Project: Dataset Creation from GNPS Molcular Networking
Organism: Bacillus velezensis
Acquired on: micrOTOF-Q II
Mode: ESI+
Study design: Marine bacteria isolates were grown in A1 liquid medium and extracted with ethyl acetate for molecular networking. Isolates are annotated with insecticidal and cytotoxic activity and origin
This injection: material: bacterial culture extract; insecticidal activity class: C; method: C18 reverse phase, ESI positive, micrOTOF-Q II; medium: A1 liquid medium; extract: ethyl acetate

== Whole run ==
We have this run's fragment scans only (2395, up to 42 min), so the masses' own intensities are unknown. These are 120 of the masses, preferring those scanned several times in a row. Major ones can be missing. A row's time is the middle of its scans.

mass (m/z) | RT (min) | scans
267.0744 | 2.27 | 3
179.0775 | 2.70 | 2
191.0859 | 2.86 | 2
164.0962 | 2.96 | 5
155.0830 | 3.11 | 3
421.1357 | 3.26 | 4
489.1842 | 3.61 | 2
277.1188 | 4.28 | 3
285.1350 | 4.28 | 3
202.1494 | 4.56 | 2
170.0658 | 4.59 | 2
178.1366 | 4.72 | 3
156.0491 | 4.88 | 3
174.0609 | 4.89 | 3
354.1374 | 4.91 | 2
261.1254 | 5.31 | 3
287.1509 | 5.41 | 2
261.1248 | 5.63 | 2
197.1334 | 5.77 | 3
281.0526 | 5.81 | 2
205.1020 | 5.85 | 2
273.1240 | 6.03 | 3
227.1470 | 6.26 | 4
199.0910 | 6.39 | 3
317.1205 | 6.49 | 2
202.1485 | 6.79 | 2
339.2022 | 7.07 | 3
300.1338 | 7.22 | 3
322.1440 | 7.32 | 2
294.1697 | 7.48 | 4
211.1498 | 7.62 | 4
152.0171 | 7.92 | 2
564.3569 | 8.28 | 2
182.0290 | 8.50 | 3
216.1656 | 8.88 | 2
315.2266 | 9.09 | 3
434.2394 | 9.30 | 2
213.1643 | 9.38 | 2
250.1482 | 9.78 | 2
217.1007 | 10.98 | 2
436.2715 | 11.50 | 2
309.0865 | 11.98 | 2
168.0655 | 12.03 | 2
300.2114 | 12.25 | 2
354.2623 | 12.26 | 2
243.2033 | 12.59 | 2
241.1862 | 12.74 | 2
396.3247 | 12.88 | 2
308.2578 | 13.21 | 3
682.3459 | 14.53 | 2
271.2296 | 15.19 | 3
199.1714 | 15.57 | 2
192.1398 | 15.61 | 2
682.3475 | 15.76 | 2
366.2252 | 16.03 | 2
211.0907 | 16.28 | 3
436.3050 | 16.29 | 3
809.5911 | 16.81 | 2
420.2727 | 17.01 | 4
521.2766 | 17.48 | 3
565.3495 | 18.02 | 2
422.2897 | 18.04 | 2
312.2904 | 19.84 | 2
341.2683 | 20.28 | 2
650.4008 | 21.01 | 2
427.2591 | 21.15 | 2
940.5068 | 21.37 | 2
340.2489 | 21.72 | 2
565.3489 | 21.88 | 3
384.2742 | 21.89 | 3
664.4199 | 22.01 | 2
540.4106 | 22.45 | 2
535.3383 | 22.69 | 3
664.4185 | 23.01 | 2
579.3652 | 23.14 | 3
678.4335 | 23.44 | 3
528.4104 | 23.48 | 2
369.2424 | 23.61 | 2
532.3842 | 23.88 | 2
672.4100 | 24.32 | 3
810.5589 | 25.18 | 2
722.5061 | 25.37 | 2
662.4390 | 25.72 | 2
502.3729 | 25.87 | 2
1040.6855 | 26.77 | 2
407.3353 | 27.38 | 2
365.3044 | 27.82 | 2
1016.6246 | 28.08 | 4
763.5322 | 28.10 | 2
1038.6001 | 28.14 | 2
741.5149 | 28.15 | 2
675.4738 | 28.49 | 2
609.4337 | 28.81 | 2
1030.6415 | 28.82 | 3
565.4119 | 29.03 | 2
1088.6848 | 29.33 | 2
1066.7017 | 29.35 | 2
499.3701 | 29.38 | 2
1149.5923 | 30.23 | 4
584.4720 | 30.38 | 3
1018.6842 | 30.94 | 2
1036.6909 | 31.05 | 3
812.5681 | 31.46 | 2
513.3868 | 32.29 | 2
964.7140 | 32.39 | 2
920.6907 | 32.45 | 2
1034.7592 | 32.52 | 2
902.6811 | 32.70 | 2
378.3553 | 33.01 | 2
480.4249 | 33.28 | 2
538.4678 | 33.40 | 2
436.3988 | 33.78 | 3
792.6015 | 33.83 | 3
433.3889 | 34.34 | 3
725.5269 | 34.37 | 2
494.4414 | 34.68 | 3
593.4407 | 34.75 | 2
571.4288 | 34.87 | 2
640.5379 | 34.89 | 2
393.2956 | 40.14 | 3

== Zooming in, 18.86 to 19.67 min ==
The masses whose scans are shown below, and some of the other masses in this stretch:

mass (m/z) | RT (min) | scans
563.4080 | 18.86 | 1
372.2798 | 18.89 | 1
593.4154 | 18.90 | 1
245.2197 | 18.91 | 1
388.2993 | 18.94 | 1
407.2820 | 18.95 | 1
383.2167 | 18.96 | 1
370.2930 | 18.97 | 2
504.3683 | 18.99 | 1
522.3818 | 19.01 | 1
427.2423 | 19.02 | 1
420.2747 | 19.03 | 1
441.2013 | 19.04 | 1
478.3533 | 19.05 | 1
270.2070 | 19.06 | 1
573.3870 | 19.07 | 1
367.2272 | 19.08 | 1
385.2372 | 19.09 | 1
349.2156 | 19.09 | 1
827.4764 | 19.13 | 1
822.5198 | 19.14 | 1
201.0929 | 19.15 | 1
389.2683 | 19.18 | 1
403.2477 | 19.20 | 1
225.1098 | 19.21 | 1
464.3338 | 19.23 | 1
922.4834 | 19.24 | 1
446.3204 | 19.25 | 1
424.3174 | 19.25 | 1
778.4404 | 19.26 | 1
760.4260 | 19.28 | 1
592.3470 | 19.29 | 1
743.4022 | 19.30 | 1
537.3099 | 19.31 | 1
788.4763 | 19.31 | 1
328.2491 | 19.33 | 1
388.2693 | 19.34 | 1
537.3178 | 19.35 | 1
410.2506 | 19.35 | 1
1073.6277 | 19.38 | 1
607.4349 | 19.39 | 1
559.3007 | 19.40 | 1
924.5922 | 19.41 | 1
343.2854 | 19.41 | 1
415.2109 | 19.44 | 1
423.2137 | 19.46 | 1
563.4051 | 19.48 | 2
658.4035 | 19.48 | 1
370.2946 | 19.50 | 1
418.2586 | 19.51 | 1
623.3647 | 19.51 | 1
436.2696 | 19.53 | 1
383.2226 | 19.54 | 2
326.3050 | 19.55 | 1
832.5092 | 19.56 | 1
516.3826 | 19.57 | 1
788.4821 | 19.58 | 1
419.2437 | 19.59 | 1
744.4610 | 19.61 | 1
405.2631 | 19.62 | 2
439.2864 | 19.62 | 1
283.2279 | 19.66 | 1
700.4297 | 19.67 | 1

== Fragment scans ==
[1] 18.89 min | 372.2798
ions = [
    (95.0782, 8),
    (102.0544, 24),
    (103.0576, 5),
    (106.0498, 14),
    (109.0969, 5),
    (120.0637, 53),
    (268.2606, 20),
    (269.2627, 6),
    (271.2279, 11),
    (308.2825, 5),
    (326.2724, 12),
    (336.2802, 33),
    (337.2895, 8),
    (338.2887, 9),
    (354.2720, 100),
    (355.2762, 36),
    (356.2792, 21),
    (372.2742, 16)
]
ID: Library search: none. Formula: undetermined. Mass differences fit CH2O2 to 326.2724. By mass alone: 120.0637 C4H10NO3+, 102.0544 C4H8NO2+.

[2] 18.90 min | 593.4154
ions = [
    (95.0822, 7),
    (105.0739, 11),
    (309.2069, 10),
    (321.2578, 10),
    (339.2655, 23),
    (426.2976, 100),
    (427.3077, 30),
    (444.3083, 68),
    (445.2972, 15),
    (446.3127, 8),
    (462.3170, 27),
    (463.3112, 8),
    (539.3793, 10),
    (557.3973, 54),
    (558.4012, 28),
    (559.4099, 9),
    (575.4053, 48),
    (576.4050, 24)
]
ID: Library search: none. Formula candidates: C33H57N2O7+ 0.36. Mass differences fit H2O to 575.4053.

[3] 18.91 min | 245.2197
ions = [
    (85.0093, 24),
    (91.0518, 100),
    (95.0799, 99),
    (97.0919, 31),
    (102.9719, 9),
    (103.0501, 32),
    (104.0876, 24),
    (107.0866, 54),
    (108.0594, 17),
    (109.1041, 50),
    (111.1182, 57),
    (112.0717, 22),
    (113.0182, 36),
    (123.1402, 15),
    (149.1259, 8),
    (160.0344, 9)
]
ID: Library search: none. Formula: undetermined. By mass alone: 149.1259 C6H17N2O2+.

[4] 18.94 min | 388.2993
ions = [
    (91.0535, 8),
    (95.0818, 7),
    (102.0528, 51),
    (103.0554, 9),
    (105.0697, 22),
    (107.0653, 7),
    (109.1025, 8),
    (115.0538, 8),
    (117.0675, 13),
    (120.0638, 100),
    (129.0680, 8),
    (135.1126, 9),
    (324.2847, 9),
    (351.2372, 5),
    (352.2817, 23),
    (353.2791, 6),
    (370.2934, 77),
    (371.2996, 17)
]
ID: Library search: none. Formula: undetermined. By mass alone: 120.0638 C4H10NO3+, 109.1025 C8H13+, 102.0528 C4H8NO2+.

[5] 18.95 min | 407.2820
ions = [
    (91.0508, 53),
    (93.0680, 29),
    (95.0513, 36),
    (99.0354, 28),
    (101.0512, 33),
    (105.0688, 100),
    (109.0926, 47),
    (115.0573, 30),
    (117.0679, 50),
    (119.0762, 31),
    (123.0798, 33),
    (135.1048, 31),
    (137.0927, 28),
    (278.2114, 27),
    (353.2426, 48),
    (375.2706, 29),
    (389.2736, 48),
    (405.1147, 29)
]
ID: Ion formula probably C24H39O5+. Some main peaks are unassigned, so the spectrum may be mixed.

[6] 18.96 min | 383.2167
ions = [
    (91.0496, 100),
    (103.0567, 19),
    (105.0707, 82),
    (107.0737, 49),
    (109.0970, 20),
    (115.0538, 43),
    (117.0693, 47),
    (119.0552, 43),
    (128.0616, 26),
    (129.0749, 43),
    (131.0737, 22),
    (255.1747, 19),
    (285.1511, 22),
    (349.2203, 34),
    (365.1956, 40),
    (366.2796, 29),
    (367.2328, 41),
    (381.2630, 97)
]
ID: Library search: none. Formula: undetermined.

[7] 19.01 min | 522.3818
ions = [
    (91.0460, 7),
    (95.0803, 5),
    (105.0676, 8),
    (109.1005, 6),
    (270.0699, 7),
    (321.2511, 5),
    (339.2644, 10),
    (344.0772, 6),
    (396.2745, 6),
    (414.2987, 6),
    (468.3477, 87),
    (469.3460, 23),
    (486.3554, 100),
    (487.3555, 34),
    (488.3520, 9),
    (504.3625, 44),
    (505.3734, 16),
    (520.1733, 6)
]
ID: Ion formula probably C30H52NO6+.
Fragment ions: 105.0676: C8H9+; 109.1005: C8H13+; 396.2745: C22H38NO5+; 468.3477: C30H46NO3+ (3 H2O lost); 469.3460: C27H49O6+ (C3H3N lost); 486.3554: C30H48NO4+ (2 H2O lost); 504.3625: C30H50NO5+ (H2O lost)

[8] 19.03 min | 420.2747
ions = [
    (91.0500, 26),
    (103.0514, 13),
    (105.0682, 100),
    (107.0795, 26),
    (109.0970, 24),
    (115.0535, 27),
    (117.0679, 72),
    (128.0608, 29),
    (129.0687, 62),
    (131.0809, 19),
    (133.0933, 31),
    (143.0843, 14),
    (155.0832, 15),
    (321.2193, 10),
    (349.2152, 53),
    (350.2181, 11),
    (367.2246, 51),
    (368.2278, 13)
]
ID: Likely formula C24H34O5 ([M+NH4]+, ion C24H38NO5+).
Fragment ions: 105.0682: C8H9+; 115.0535: C9H7+; 117.0679: C9H9+; 129.0687: C10H9+; 143.0843: C11H11+; 155.0832: C12H11+; 321.2193: C23H29O+; 349.2152: C24H29O2+; 367.2246: C24H31O3+ (2 H2O + NH3 lost)

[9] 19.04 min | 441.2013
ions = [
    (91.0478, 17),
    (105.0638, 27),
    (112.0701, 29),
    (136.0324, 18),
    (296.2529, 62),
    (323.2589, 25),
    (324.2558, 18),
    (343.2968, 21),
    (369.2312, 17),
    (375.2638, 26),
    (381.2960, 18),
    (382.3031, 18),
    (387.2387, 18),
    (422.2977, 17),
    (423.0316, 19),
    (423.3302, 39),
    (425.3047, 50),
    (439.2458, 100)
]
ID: Appears at about the same time as scan 8, and together they fit one molecule, C24H34O5, as [M+NH4]+ there and [M+K]+ here. Without that clue: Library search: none. Formula: undetermined. By mass alone: 105.0638 C3H9N2O2+.

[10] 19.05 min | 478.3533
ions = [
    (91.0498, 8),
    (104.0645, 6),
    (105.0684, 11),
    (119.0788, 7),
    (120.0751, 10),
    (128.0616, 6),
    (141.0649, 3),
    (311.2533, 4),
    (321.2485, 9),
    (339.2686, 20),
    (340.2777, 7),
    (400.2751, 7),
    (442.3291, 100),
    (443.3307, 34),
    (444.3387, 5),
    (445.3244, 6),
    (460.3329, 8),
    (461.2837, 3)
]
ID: Likely formula C28H47NO5 ([M+H]+, ion C28H48NO5+).
Fragment ions: 105.0684: C8H9+; 442.3291: C28H44NO3+ (2 H2O lost)

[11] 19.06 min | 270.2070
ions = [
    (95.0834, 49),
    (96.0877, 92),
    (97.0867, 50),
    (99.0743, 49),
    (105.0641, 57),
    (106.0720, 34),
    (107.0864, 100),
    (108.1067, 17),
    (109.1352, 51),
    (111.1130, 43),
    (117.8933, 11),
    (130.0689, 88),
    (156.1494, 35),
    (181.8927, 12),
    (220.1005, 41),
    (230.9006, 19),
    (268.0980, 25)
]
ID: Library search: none. Formula: undetermined. By mass alone: 107.0864 C8H11+.

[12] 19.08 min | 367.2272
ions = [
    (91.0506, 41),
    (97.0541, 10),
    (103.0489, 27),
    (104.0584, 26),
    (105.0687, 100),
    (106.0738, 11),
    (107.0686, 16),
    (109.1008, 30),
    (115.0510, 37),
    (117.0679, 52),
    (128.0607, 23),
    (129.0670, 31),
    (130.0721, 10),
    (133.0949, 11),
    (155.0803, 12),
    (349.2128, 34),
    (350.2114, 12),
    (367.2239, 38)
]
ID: The ion is C24H31O3+. Another ion of the same compound would help confirm this.
Fragment ions: 105.0687: C8H9+; 107.0686: C4H11O3+; 109.1008: C8H13+; 117.0679: C9H9+; 349.2128: C24H29O2+ (H2O lost); 367.2239: C24H31O3+ precursor

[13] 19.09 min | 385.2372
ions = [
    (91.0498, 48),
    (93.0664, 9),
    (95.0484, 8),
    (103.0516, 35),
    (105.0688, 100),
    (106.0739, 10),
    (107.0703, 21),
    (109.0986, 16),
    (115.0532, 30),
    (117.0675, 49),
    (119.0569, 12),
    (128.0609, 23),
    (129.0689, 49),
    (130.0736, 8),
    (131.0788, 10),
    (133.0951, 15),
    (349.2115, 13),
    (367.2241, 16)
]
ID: The ion is C24H33O4+.
Fragment ions: 95.0484: C6H7O+; 105.0688: C8H9+; 107.0703: C4H11O3+; 115.0532: C9H7+; 117.0675: C9H9+; 129.0689: C10H9+; 349.2115: C24H29O2+ (2 H2O lost); 367.2241: C24H31O3+ (H2O lost)

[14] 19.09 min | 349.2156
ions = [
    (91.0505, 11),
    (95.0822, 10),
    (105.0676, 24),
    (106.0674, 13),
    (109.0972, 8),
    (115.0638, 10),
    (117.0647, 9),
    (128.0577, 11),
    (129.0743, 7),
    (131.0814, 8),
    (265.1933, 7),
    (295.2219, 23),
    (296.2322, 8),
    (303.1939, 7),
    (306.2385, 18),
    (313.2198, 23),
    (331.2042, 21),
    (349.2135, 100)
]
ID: Ion formula probably C24H29O2+. May be an in-source fragment.

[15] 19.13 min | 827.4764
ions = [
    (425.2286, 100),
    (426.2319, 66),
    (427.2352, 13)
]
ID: The ion is C48H68NaO10+. Class: Steroids and steroid derivatives.
Candidates for C24H34O5 [2M+Na]+, with the chance of each: Dehydrocholic acid, CC(CCC(=O)O)C1CCC2C3C(=O)CC4CC(=O)CCC4(C)C3CC(=O)C12C, p=23%; CC(CCC(=O)O)C1CCC2C3CC(=O)C4CC(=O)CCC4(C)C3CC(=O)C12C, p=7%; something else, p=70%

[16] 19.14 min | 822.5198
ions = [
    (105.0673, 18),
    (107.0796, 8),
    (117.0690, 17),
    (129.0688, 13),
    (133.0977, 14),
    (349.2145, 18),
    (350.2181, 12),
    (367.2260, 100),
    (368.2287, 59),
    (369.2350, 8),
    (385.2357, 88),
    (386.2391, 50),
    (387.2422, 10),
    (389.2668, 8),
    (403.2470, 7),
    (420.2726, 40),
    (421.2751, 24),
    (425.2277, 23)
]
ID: Ion formula probably C48H72NO10+. Another ion of the same compound would help confirm this.
Fragment ions: 117.0690: C9H9+; 129.0688: C10H9+; 349.2145: C24H29O2+; 350.2181: C16H32NO7+; 367.2260: C24H31O3+; 368.2287: C16H34NO8+; 385.2357: C24H33O4+; 386.2391: C16H36NO9+; 389.2668: C24H37O4+; 403.2470: C24H35O5+; 420.2726: C24H38NO5+

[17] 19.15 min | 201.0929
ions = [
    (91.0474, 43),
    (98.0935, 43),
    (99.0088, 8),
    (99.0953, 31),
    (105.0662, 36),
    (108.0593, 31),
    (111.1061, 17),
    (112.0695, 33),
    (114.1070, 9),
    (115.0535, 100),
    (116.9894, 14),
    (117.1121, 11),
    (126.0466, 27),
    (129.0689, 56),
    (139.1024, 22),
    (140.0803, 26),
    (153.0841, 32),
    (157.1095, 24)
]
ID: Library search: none. Formula: undetermined. By mass alone: 117.1121 C4H13N4+.

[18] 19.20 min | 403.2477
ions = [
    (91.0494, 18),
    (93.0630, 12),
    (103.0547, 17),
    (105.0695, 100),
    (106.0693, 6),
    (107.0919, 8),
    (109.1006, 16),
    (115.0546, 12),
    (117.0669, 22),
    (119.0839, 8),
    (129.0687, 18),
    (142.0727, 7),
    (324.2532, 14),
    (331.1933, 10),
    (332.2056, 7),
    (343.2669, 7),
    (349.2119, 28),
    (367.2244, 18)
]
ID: Ion formula probably C24H35O5+.
Candidates for C24H34O5 [M+H]+, with the chance of each: 12alpha-hydroxybufalin, CC12CCC(O)CC1CCC1C2CC(O)C2(C)C(c3ccc(=O)oc3)CCC12O, p=20%; 7beta-Hydroxybufalin, CC12CCC(O)CC1CC(O)C1C2CCC2(C)C(c3ccc(=O)oc3)CCC12O, p=12%; Bufogenin B, CC12CCC(O)CC1CCC1C2CCC2(C)C(c3ccc(=O)oc3)C(O)CC12O, p=9%; something else, p=59%
Fragment ions: 103.0547: C8H7+; 105.0695: C8H9+; 109.1006: C8H13+; 115.0546: C9H7+; 119.0839: C9H11+; 129.0687: C10H9+; 349.2119: C24H29O2+ (3 H2O lost); 367.2244: C24H31O3+ (2 H2O lost)

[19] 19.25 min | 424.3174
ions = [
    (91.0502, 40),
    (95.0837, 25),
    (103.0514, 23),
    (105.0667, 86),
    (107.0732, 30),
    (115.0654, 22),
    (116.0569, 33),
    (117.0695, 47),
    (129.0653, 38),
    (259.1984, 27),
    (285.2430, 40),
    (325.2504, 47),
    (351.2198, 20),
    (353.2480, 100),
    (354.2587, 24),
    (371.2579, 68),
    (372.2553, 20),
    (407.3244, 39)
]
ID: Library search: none. Formula candidates: C23H42N3O4+ 0.12.

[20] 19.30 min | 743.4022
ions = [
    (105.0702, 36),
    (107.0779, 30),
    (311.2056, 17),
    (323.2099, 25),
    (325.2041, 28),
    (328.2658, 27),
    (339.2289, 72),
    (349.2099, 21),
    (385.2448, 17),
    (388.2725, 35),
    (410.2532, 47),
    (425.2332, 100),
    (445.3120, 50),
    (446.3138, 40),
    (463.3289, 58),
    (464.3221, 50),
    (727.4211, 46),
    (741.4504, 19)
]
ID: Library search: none. Formula: undetermined.

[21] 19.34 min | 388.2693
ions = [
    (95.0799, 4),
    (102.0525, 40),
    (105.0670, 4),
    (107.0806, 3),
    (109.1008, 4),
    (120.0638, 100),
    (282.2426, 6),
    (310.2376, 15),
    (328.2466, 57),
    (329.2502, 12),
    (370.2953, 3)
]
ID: Likely formula C20H37NO6 ([M+H]+, ion C20H38NO6+).
Fragment ions: 120.0638: C4H10NO3+; 282.2426: C17H32NO2+; 310.2376: C18H32NO3+ (C2H6O3 lost); 328.2466: C18H34NO4+ (C2H4O2 lost)

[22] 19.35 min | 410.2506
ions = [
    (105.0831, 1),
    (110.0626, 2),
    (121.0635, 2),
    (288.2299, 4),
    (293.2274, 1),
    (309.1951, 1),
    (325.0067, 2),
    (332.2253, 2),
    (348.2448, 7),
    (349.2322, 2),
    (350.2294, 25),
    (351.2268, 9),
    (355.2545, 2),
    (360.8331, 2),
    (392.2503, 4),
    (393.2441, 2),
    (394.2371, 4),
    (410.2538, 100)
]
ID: Comes out with scan 21, and the two masses fit one molecule, C20H37NO6, as [M+H]+ there and [M+Na]+ here. That would make the ion C20H37NNaO6+.
Fragment ions: 293.2274: C15H33O5+; 349.2322: C19H34NaO4+ (CH3NO2 lost); 350.2294: C18H33NNaO4+ (C2H4O2 lost); 410.2538: C20H37NNaO6+ precursor

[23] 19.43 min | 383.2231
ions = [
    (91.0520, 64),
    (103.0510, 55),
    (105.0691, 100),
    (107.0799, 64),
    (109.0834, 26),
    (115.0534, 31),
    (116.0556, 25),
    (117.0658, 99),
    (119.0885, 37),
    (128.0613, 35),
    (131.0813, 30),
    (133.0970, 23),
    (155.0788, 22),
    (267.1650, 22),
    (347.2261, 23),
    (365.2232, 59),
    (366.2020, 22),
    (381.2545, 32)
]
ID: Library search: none. Formula: undetermined.

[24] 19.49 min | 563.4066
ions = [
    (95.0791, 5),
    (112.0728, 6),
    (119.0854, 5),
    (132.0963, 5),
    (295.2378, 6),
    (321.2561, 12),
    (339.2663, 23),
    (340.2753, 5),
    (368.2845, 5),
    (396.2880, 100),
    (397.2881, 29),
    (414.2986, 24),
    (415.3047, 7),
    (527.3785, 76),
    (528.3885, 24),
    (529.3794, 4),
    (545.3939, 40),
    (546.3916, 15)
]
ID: Likely formula C32H54N2O6 ([M+H]+, ion C32H55N2O6+).
Fragment ions: 119.0854: C9H11+; 414.2986: C26H40NO3+; 527.3785: C32H51N2O4+ (2 H2O lost); 545.3939: C32H53N2O5+ (H2O lost)

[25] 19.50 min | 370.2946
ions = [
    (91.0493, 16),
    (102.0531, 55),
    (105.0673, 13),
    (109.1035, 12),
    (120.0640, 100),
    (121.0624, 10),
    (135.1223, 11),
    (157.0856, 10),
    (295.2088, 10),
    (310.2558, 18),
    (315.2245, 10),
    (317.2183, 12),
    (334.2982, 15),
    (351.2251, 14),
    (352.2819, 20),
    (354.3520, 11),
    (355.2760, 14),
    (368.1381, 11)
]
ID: The ion is C21H40NO4+.
Fragment ions: 102.0531: C4H8NO2+; 120.0640: C4H10NO3+; 121.0624: C8H9O+; 157.0856: C8H13O3+; 352.2819: C21H38NO3+ (H2O lost)

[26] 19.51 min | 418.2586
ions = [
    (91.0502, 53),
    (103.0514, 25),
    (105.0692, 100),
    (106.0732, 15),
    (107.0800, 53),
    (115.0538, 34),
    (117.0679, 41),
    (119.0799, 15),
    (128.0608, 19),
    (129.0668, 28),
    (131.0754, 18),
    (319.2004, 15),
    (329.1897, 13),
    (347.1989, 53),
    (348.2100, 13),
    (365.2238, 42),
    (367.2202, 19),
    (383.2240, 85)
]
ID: Ion formula probably C24H36NO5+. Another ion of the same compound would help confirm this.
Fragment ions: 105.0692: C8H9+; 115.0538: C9H7+; 117.0679: C9H9+; 319.2004: C23H27O+; 329.1897: C24H25O+; 347.1989: C24H27O2+; 383.2240: C24H31O4+ (H2O + NH3 lost)

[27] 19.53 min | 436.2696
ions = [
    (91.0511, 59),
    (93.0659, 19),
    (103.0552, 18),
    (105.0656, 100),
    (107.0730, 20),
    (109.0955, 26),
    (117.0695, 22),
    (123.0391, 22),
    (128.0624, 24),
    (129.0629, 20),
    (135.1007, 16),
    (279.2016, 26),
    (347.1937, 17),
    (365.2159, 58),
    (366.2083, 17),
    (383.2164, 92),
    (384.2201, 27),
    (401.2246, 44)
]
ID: Ion formula probably C24H38NO6+.

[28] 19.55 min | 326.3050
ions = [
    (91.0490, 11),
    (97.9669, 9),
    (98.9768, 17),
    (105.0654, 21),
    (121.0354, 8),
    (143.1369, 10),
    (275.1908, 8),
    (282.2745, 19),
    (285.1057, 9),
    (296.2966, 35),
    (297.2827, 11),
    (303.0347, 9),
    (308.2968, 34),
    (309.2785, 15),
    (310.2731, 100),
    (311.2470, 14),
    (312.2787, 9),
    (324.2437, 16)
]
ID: The ion is C20H40NO2+.
Fragment ions: 282.2745: C18H36NO+ (C2H4O lost); 296.2966: C19H38NO+ (CH2O lost); 308.2968: C20H38NO+ (H2O lost); 309.2785: C20H37O2+ (NH3 lost); 310.2731: C19H36NO2+ (CH4 lost)

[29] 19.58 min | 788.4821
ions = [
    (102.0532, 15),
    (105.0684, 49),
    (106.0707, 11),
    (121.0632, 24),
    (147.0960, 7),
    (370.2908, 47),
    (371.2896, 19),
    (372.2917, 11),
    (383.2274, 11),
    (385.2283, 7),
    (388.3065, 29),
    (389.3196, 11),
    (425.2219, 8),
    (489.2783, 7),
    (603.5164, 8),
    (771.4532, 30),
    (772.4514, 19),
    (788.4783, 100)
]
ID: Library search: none. Formula: undetermined. Mass differences fit NH3 to 771.4532. By mass alone: 102.0532 C4H8NO2+.

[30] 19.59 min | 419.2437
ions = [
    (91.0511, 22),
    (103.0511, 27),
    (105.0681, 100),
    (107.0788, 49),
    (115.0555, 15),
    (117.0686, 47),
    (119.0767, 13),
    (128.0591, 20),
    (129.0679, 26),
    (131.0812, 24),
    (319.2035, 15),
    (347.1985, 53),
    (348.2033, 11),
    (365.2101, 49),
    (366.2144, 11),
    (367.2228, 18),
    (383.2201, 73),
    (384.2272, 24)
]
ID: Ion formula probably C24H35O6+.
Fragment ions: 105.0681: C8H9+; 115.0555: C9H7+; 117.0686: C9H9+; 129.0679: C10H9+; 319.2035: C23H27O+; 347.1985: C24H27O2+; 365.2101: C24H29O3+ (3 H2O lost); 383.2201: C24H31O4+ (2 H2O lost)

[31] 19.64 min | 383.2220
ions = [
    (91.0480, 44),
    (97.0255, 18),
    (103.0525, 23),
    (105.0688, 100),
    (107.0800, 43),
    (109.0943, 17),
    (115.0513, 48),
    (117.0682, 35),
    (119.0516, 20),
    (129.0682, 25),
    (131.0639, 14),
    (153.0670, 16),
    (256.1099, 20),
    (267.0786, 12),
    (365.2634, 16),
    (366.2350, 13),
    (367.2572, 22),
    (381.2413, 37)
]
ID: Ion formula probably C24H31O4+. Some main peaks are unassigned, so the spectrum may be mixed.

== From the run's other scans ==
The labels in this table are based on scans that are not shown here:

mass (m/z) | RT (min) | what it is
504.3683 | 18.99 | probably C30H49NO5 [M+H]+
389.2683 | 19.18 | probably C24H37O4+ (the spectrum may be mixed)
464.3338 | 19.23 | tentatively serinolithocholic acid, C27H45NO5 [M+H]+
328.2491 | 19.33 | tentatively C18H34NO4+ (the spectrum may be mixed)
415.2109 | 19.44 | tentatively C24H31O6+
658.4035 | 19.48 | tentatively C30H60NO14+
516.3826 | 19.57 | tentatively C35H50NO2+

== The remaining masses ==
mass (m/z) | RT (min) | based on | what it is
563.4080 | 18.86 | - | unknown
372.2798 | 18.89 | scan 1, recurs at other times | unknown (perhaps background, or a peak's tail)
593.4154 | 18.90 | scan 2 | unknown
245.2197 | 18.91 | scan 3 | unknown
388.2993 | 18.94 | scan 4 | unknown
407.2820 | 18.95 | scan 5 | tentatively C24H39O5+ (the spectrum may be mixed)
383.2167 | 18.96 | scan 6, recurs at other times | unknown (perhaps background, or a peak's tail)
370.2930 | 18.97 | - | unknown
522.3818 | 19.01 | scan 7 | tentatively C30H52NO6+
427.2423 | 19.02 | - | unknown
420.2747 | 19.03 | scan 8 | probably C24H34O5 [M+NH4]+
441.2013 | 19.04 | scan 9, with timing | probably [M+K]+ of the molecule that gives 420.2747 (C24H34O5)
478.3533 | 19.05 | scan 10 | probably C28H47NO5 [M+H]+
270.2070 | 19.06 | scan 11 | unknown
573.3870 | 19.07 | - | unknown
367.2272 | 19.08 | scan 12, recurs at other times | probably C24H31O3+ (perhaps background, or a peak's tail)
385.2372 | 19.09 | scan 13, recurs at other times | C24H33O4+ (perhaps background, or a peak's tail)
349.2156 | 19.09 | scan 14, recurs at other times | tentatively C24H29O2+ (perhaps background, or a peak's tail)
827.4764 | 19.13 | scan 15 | C48H68NaO10+
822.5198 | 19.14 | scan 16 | tentatively C48H72NO10+
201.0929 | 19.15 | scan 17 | unknown
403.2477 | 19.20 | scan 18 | tentatively C24H35O5+
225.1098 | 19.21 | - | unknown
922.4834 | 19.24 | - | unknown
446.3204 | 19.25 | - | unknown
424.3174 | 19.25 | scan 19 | unknown
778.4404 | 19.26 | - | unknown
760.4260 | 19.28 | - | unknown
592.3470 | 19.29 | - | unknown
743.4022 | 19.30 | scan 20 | unknown
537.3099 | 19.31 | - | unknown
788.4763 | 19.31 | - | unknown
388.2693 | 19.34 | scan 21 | probably C20H37NO6 [M+H]+
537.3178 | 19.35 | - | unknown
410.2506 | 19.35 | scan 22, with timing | probably [M+Na]+ of the molecule that gives 388.2693 (C20H37NO6)
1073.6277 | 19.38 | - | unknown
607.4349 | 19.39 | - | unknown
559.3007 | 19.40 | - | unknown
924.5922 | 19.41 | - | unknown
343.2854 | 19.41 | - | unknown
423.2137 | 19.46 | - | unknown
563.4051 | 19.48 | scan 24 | probably C32H54N2O6 [M+H]+
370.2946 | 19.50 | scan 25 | C21H40NO4+
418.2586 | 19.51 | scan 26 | tentatively C24H36NO5+
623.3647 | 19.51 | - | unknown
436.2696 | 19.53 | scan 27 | tentatively C24H38NO6+
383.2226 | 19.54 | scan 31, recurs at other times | tentatively C24H31O4+ (the spectrum may be mixed) (perhaps background, or a peak's tail)
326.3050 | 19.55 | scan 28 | C20H40NO2+
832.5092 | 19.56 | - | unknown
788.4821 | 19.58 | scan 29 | unknown
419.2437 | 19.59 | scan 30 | tentatively C24H35O6+
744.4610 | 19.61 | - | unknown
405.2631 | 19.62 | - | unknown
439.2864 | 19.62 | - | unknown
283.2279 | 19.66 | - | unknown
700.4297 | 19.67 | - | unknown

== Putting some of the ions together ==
- At 19.03 min, 2 masses probably come from one molecule, C24H34O5: 420.2747 [M+NH4]+ and 441.2013 [M+K]+.
- At 19.34 min, 2 masses probably come from one molecule, C20H37NO6: 388.2693 [M+H]+ and 410.2506 [M+Na]+.